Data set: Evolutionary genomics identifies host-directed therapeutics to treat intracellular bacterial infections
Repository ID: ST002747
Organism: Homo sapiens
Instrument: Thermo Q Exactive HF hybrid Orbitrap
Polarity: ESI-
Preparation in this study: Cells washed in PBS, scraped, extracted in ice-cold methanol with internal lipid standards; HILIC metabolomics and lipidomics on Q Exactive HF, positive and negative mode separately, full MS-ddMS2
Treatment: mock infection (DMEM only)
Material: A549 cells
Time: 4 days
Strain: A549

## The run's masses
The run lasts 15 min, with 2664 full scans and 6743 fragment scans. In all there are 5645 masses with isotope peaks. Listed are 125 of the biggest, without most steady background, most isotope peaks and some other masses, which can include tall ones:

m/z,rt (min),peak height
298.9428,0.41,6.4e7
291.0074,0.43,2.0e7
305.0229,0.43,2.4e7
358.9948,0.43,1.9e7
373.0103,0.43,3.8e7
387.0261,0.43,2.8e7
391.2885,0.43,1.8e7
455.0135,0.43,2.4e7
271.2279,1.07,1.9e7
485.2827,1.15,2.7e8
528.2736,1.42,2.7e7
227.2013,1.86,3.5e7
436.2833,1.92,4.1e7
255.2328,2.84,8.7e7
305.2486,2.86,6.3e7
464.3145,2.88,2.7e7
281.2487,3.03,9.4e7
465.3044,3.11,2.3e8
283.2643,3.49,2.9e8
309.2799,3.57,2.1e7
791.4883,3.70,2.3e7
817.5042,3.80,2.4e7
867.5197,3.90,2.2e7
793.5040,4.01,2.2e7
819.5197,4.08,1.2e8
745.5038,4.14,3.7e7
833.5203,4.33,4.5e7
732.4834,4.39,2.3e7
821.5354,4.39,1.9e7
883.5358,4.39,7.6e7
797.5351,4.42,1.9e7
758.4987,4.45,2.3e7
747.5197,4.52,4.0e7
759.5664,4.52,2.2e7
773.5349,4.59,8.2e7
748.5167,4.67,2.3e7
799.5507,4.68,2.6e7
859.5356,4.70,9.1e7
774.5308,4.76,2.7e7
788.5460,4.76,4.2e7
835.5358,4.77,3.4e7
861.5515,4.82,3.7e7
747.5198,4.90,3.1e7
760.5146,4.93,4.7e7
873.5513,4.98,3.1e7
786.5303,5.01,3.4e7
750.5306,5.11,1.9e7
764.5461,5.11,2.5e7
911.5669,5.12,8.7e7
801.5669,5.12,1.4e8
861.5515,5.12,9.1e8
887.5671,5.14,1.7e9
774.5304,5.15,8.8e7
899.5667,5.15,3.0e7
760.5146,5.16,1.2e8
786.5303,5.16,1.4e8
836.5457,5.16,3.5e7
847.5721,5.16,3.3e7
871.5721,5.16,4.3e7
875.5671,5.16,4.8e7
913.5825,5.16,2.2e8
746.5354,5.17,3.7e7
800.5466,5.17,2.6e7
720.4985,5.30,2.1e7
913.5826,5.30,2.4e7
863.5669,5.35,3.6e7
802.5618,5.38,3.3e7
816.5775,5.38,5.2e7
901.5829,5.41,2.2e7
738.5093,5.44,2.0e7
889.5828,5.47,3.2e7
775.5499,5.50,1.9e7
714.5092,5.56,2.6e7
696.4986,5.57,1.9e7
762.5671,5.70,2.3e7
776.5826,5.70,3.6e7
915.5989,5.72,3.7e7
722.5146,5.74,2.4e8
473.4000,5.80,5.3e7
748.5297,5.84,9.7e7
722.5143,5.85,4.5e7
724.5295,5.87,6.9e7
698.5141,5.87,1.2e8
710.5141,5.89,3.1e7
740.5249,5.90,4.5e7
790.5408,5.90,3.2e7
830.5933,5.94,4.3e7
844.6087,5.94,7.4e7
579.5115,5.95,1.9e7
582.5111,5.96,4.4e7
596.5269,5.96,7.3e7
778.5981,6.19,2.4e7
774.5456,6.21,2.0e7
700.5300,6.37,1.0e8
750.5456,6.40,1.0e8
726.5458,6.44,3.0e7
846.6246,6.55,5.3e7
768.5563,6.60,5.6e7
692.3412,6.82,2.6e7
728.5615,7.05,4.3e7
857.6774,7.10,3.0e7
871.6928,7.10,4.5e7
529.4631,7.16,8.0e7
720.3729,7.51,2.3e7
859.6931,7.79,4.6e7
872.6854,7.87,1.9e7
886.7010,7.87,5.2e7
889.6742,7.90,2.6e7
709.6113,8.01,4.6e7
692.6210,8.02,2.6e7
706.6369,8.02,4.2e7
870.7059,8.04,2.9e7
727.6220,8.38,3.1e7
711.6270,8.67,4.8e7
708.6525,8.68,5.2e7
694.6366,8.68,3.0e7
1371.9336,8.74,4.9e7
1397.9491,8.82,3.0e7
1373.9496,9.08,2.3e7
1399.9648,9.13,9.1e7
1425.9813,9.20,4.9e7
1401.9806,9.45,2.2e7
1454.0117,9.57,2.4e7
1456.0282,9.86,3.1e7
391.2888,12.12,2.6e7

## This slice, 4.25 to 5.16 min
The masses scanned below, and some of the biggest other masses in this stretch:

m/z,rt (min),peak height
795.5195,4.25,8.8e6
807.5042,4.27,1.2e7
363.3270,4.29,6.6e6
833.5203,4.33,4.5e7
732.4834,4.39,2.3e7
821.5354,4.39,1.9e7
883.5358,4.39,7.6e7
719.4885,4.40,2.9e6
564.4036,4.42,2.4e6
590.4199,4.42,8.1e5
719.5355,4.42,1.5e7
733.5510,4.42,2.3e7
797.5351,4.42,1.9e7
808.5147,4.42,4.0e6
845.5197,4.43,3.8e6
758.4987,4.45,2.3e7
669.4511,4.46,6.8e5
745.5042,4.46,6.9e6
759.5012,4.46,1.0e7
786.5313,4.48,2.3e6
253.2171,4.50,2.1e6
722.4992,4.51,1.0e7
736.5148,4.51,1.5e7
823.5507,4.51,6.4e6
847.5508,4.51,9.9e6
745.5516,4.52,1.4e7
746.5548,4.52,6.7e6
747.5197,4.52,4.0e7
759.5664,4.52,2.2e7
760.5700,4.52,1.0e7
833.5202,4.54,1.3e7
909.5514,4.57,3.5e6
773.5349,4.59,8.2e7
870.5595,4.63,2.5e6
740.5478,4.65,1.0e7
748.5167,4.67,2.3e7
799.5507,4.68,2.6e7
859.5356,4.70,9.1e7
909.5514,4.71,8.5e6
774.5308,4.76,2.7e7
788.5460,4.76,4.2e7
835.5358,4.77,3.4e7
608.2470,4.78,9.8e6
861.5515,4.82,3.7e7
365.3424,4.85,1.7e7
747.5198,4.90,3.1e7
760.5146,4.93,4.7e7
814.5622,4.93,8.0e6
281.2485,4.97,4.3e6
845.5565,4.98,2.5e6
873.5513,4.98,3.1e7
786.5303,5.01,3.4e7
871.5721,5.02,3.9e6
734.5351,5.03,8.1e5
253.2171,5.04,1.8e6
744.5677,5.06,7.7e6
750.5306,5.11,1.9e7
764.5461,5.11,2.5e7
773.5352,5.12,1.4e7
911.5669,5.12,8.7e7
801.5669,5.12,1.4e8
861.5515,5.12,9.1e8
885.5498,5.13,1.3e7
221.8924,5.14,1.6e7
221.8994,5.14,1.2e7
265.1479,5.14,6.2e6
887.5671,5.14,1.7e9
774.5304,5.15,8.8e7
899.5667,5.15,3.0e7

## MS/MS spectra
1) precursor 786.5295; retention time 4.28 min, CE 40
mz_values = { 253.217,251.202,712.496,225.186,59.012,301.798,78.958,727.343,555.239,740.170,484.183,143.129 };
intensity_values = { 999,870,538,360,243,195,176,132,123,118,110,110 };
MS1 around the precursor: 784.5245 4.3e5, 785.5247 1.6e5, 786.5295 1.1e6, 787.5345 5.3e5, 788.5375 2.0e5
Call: Tentatively the lipid PC 32:3 (C40H74NO8P, [M+CH3COO]-). (p = 0.54).
Peaks: 253.217: C16H29O2-; 251.202: C16H27O2-; 225.186: C14H25O2-

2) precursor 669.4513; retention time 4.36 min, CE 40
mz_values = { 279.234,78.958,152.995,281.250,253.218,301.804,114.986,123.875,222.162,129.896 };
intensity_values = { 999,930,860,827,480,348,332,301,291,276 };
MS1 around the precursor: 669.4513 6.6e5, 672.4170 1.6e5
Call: Lipid: PA 16:1_18:2 (C37H67O8P, [M-H]-).
Peaks: 222.162: C14H22O2-•; 152.995: C3H6O5P-; 78.958: O3P-

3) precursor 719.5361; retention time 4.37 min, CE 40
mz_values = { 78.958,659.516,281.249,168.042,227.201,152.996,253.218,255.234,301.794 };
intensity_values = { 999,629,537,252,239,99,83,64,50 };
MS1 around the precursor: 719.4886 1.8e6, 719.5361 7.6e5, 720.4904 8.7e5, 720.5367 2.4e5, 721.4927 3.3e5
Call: Tentative composition C38H76N2O8P-. This scan alone may not settle the call. The spectrum may be mixed.

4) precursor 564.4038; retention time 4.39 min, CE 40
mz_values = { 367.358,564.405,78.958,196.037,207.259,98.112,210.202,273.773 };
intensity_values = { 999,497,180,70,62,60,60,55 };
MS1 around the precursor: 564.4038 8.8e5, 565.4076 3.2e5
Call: Level 3: LPE 24:0 | C29H60NO7P | [M-H]-.
Peaks: 564.405: precursor; 367.358: C24H47O2-; 196.037: C5H11NO5P-

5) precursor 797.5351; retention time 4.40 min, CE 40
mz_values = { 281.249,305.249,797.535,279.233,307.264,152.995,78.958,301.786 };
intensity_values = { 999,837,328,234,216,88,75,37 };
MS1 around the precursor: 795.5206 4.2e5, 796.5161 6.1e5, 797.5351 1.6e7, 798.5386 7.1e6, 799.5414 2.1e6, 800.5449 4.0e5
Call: phosphatidylglycerol (or its isomer BMP); PG 18:1_20:3; C44H79O10P; [M-H]-.
Peaks: 797.535: precursor; 307.264: C20H35O2-; 305.249: C20H33O2-; 281.249: C18H33O2-; 279.233: C18H31O2-; 152.995: C3H6O5P-

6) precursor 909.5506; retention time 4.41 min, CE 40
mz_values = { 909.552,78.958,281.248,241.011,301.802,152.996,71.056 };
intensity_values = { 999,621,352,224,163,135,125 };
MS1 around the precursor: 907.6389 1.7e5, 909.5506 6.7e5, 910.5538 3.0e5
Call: Tentative composition C49H82O13P-.

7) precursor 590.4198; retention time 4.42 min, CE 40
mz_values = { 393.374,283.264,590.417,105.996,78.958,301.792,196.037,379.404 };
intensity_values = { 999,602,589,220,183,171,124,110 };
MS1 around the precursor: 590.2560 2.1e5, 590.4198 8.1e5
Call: C31H61NO7P-; most likely C31H62NO7P as [M-H]-. No structure assigned. (p = 0.84).
Peaks: 590.417: precursor; 393.374: C26H49O2-; 283.264: C18H35O2-; 196.037: C5H11NO5P-; 78.958: O3P-

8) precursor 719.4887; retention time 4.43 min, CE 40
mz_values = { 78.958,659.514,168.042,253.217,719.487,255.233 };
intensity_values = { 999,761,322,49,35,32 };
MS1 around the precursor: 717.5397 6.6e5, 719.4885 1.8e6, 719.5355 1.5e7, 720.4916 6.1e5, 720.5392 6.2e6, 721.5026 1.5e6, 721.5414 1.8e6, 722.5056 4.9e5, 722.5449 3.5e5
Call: The ion is C38H72O10P-. This scan alone may not settle the call. The spectrum may be mixed.

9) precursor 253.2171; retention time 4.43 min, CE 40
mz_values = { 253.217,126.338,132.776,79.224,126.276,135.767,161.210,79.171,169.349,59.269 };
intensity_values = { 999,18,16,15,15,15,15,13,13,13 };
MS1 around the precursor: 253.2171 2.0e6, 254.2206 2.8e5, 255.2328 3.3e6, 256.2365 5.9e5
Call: Tentative composition C16H29O2-. This scan alone may not settle the call.

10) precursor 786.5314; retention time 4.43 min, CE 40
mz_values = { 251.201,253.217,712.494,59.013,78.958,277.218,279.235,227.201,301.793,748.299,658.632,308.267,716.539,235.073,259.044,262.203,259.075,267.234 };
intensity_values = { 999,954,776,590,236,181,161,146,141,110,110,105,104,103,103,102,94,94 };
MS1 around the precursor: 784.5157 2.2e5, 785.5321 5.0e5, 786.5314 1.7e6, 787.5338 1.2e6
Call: Lipid: PC 16:1_16:2 (C40H74NO8P, [M+CH3COO]-).
Peaks: 259.075: C18H11O2-; 253.217: C16H29O2-; 251.201: C16H27O2-; 235.073: C9H16O5P-; 227.201: C14H27O2-; 78.958: O3P-

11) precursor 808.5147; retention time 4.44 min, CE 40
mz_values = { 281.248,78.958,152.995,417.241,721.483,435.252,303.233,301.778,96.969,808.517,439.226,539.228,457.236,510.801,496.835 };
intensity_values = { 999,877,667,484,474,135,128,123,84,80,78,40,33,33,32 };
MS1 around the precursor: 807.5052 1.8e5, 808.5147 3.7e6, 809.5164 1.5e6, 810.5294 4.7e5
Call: Comes out with scan 10, and the two masses fit one molecule, C40H74NO8P, as [M+CH3COO]- there and [M-H+CH3COONa]- here. Going by this scan only: Fragments are those of a phosphatidylserine. Mass fits PS 18:1_20:4, C44H76NO10P, as [M-H]-.
Peaks: 808.517: precursor; 439.226: C30H31O3-; 435.252: C21H40O7P-; 417.241: C21H38O6P-; 303.233: C20H31O2-; 281.248: C18H33O2-; 96.969: H2O4P-

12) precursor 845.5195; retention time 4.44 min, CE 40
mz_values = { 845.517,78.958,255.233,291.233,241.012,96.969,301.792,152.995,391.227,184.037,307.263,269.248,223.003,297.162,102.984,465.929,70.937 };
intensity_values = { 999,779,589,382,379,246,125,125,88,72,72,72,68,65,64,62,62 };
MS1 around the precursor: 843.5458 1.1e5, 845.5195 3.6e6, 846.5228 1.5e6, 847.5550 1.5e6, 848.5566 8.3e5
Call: The fragments point to phosphatidylinositol: PI 16:0_19:3, C44H79O13P, [M-H]-. Chain lengths come from the fragments; sn-positions and double-bond positions are open.
Peaks: 845.517: precursor; 391.227: C26H31O3-; 307.263: C20H35O2-; 297.162: C16H26O3P-; 291.233: C19H31O2-; 269.248: C17H33O2-; 255.233: C16H31O2-; 241.012: C6H10O8P-; 152.995: C3H6O5P-; 96.969: H2O4P-

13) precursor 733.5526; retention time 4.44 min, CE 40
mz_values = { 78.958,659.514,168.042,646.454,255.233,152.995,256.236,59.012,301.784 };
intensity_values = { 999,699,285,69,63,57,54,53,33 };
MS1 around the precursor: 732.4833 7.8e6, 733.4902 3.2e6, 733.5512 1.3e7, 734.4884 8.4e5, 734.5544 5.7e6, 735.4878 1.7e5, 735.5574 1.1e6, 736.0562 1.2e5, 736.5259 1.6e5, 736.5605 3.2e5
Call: The ion is C39H78N2O8P-.

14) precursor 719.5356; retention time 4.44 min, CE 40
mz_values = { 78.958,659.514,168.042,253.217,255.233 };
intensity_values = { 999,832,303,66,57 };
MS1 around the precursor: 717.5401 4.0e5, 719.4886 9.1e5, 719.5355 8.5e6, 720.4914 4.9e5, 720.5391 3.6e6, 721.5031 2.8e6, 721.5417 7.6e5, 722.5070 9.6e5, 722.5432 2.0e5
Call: Level 3: SM 32:1;O2 | C37H75N2O6P | [M+HCOO]-.
Peaks: 659.514: C36H72N2O6P- (loss of C2H4O2); 255.233: C16H31O2-; 253.217: C16H29O2-; 168.042: C4H11NO4P-

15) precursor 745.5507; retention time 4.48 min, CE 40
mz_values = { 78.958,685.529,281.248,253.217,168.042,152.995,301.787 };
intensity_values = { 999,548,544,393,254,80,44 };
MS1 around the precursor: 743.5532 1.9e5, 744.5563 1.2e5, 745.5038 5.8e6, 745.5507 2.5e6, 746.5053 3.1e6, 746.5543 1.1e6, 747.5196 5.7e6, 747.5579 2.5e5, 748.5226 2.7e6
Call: The ion is C40H78N2O8P-. (p = 0.97) The spectrum may be mixed.
Peaks: 685.529: C38H74N2O6P- (loss of C2H4O2); 281.248: C18H33O2-; 253.217: C16H29O2-; 168.042: C4H11NO4P-

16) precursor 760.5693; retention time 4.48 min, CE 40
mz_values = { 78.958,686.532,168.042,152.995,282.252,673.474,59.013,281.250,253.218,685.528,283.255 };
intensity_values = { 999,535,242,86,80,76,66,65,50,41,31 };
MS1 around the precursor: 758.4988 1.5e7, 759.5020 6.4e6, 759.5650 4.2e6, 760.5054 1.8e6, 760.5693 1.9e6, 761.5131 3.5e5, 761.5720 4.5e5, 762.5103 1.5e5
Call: Lipid SM 34:2;O2 (C39H77N2O6P, [M+CH3COO]-); chains and positions are not fixed. The selected precursor is its M+1 isotope peak. (p = 0.91)

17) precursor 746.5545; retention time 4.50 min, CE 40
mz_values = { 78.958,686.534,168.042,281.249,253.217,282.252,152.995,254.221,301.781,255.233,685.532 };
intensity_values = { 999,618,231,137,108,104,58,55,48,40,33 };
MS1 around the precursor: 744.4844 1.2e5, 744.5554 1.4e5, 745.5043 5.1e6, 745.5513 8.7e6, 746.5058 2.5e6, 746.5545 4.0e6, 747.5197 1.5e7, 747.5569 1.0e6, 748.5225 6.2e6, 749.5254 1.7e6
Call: The ion is C40H78N2O8P-. The selected precursor is its M+1 isotope peak.

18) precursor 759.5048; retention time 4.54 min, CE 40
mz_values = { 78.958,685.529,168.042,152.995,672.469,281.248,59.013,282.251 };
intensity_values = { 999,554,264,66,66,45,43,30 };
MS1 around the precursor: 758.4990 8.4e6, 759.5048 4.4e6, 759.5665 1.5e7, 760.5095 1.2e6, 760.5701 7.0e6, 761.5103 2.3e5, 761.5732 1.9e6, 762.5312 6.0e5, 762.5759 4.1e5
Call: The ion is C40H73NO10P-. The selected precursor is its M+1 isotope peak. The spectrum may be mixed.

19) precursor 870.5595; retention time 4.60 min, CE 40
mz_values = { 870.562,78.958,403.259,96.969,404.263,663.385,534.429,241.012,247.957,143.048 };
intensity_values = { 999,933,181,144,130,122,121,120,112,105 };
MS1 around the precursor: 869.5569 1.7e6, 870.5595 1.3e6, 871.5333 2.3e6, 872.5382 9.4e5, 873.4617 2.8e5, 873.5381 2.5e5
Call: Tentative composition C47H82O12P-. The selected precursor is its M+1 isotope peak. (p = 0.72)

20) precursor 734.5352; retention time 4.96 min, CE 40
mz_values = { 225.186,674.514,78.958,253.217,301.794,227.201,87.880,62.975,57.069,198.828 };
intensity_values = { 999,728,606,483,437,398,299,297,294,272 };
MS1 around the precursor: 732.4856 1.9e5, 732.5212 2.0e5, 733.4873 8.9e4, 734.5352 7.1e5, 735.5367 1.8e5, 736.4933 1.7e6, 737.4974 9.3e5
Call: Tentative composition C39H77NO9P-. (p = 0.81). Likely class: Glycerophospholipids.
Peaks: 674.514: C37H73NO7P- (loss of C2H4O2); 253.217: C16H29O2-; 227.201: C14H27O2-; 225.186: C14H25O2-

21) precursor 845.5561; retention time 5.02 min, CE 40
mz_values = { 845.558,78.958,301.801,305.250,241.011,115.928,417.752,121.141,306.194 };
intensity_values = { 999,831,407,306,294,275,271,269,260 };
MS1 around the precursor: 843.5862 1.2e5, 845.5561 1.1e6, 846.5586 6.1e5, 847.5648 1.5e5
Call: Tentative composition C45H82O12P-. This scan alone may not settle the call.

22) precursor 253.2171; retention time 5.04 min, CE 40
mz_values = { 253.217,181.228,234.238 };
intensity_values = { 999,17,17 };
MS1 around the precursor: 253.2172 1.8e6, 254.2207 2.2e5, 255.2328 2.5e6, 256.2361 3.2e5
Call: Tentative composition C16H29O2-. This scan alone may not settle the call.

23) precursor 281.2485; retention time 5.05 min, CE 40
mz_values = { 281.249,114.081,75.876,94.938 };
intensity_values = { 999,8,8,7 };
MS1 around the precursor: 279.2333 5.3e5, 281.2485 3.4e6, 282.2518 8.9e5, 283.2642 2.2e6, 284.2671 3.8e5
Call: Tentative composition C18H33O2-. This scan alone may not settle the call.

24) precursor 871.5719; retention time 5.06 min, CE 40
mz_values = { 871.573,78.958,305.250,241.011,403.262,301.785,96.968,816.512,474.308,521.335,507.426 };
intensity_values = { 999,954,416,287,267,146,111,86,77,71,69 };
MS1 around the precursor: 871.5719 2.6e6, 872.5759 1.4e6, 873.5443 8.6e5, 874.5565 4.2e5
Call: The ion is C47H84O12P-.

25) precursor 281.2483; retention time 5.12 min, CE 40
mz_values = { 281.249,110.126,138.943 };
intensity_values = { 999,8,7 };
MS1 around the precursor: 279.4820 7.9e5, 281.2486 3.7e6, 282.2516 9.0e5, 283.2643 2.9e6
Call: Tentative composition C18H33O2-. This scan alone may not settle the call.

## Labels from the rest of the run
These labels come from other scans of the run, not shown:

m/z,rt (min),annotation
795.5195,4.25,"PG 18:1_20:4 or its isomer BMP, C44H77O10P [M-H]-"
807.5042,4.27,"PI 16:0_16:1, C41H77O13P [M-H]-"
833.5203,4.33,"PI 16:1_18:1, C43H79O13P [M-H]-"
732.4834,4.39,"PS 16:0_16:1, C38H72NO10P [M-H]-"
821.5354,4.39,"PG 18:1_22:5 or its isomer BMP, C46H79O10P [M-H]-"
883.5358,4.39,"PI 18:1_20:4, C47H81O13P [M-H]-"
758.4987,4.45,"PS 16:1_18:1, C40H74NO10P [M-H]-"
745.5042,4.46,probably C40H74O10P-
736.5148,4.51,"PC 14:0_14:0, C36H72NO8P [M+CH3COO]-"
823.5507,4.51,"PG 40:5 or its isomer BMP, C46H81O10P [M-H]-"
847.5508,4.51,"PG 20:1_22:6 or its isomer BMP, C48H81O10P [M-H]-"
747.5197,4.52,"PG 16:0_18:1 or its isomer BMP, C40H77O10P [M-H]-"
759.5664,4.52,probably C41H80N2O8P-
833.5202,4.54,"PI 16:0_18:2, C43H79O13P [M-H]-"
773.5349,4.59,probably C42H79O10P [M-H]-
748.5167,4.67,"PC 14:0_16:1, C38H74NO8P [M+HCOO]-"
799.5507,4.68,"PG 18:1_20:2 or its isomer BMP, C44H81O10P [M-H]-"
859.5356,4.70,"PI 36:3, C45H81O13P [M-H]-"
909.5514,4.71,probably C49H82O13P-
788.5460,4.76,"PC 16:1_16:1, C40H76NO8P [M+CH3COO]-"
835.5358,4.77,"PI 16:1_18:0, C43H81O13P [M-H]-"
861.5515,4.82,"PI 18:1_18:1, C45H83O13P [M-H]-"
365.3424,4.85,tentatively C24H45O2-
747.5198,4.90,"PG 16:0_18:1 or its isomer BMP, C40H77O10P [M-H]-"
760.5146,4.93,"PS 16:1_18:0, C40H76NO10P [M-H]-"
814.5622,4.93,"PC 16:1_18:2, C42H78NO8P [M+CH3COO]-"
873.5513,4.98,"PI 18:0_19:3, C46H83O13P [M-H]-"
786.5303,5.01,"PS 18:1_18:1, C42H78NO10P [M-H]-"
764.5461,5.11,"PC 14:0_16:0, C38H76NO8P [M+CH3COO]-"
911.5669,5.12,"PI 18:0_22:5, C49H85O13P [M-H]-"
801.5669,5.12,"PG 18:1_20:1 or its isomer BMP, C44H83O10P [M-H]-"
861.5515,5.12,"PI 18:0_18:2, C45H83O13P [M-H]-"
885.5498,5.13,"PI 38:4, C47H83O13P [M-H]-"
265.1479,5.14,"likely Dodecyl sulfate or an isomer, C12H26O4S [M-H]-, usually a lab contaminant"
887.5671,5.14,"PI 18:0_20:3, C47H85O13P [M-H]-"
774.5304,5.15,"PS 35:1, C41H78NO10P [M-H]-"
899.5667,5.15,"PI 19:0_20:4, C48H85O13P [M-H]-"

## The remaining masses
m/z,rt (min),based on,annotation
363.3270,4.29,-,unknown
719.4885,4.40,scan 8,probably C38H72O10P- (the spectrum may be mixed)
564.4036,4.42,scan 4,"LPE 24:0, C29H60NO7P [M-H]-"
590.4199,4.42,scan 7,probably C31H62NO7P [M-H]-
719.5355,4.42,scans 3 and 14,"SM 32:1;O2, C37H75N2O6P [M+HCOO]-"
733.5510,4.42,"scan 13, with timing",probably [M+CH3COO]- of the molecule that gives 719.5355 (SM 32:1;O2)
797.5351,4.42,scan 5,"PG 18:1_20:3 or its isomer BMP, C44H79O10P [M-H]-"
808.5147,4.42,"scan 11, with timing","PS 18:1_20:4, C44H76NO10P [M-H]-, though it may just be [M-H+CH3COONa]- of the molecule that gives 786.5313 (PC 16:1_16:2)"
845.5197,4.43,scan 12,"PI 16:0_19:3, C44H79O13P [M-H]-"
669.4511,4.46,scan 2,"PA 16:1_18:2, C37H67O8P [M-H]-"
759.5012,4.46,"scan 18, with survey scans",probably an isotope peak of 758.4987
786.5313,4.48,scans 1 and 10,"PC 16:1_16:2, C40H74NO8P [M+CH3COO]-"
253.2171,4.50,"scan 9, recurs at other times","tentatively C16H29O2- (perhaps background, or a peak's tail)"
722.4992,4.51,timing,probably [M+HCOO]- of the molecule that gives 736.5148 (PC 14:0_14:0)
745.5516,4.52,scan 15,C40H78N2O8P- (the spectrum may be mixed)
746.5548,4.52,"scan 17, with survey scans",probably an isotope peak of 745.5516
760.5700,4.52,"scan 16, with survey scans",probably an isotope peak of 759.5664
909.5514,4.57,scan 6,tentatively C49H82O13P-
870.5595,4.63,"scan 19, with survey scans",probably an isotope peak of 869.5563
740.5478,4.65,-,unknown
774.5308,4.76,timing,probably [M+HCOO]- of the molecule that gives 788.5460 (PC 16:1_16:1)
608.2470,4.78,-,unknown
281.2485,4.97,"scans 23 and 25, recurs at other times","tentatively C18H33O2- (perhaps background, or a peak's tail)"
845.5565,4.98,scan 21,tentatively C45H82O12P-
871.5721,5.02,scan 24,probably C47H84O12P-
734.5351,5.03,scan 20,tentatively C39H77NO9P-
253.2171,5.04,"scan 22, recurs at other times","tentatively C16H29O2- (perhaps background, or a peak's tail)"
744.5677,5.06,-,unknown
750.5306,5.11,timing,probably [M+HCOO]- of the molecule that gives 764.5461 (PC 14:0_16:0)
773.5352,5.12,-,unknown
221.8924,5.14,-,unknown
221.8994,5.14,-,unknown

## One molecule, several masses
- At 4.42 min, 2 masses probably come from one molecule, SM 32:1;O2 (C37H75N2O6P): 719.5355 [M+HCOO]- and 733.5510 [M+CH3COO]-.
- At 4.51 min, 2 masses probably come from one molecule, PC 14:0_14:0 (C36H72NO8P): 736.5148 [M+CH3COO]- and 722.4992 [M+HCOO]-.
- At 4.76 min, 2 masses probably come from one molecule, PC 16:1_16:1 (C40H76NO8P): 788.5460 [M+CH3COO]- and 774.5308 [M+HCOO]-.
- At 5.11 min, 2 masses probably come from one molecule, PC 14:0_16:0 (C38H76NO8P): 764.5461 [M+CH3COO]- and 750.5306 [M+HCOO]-.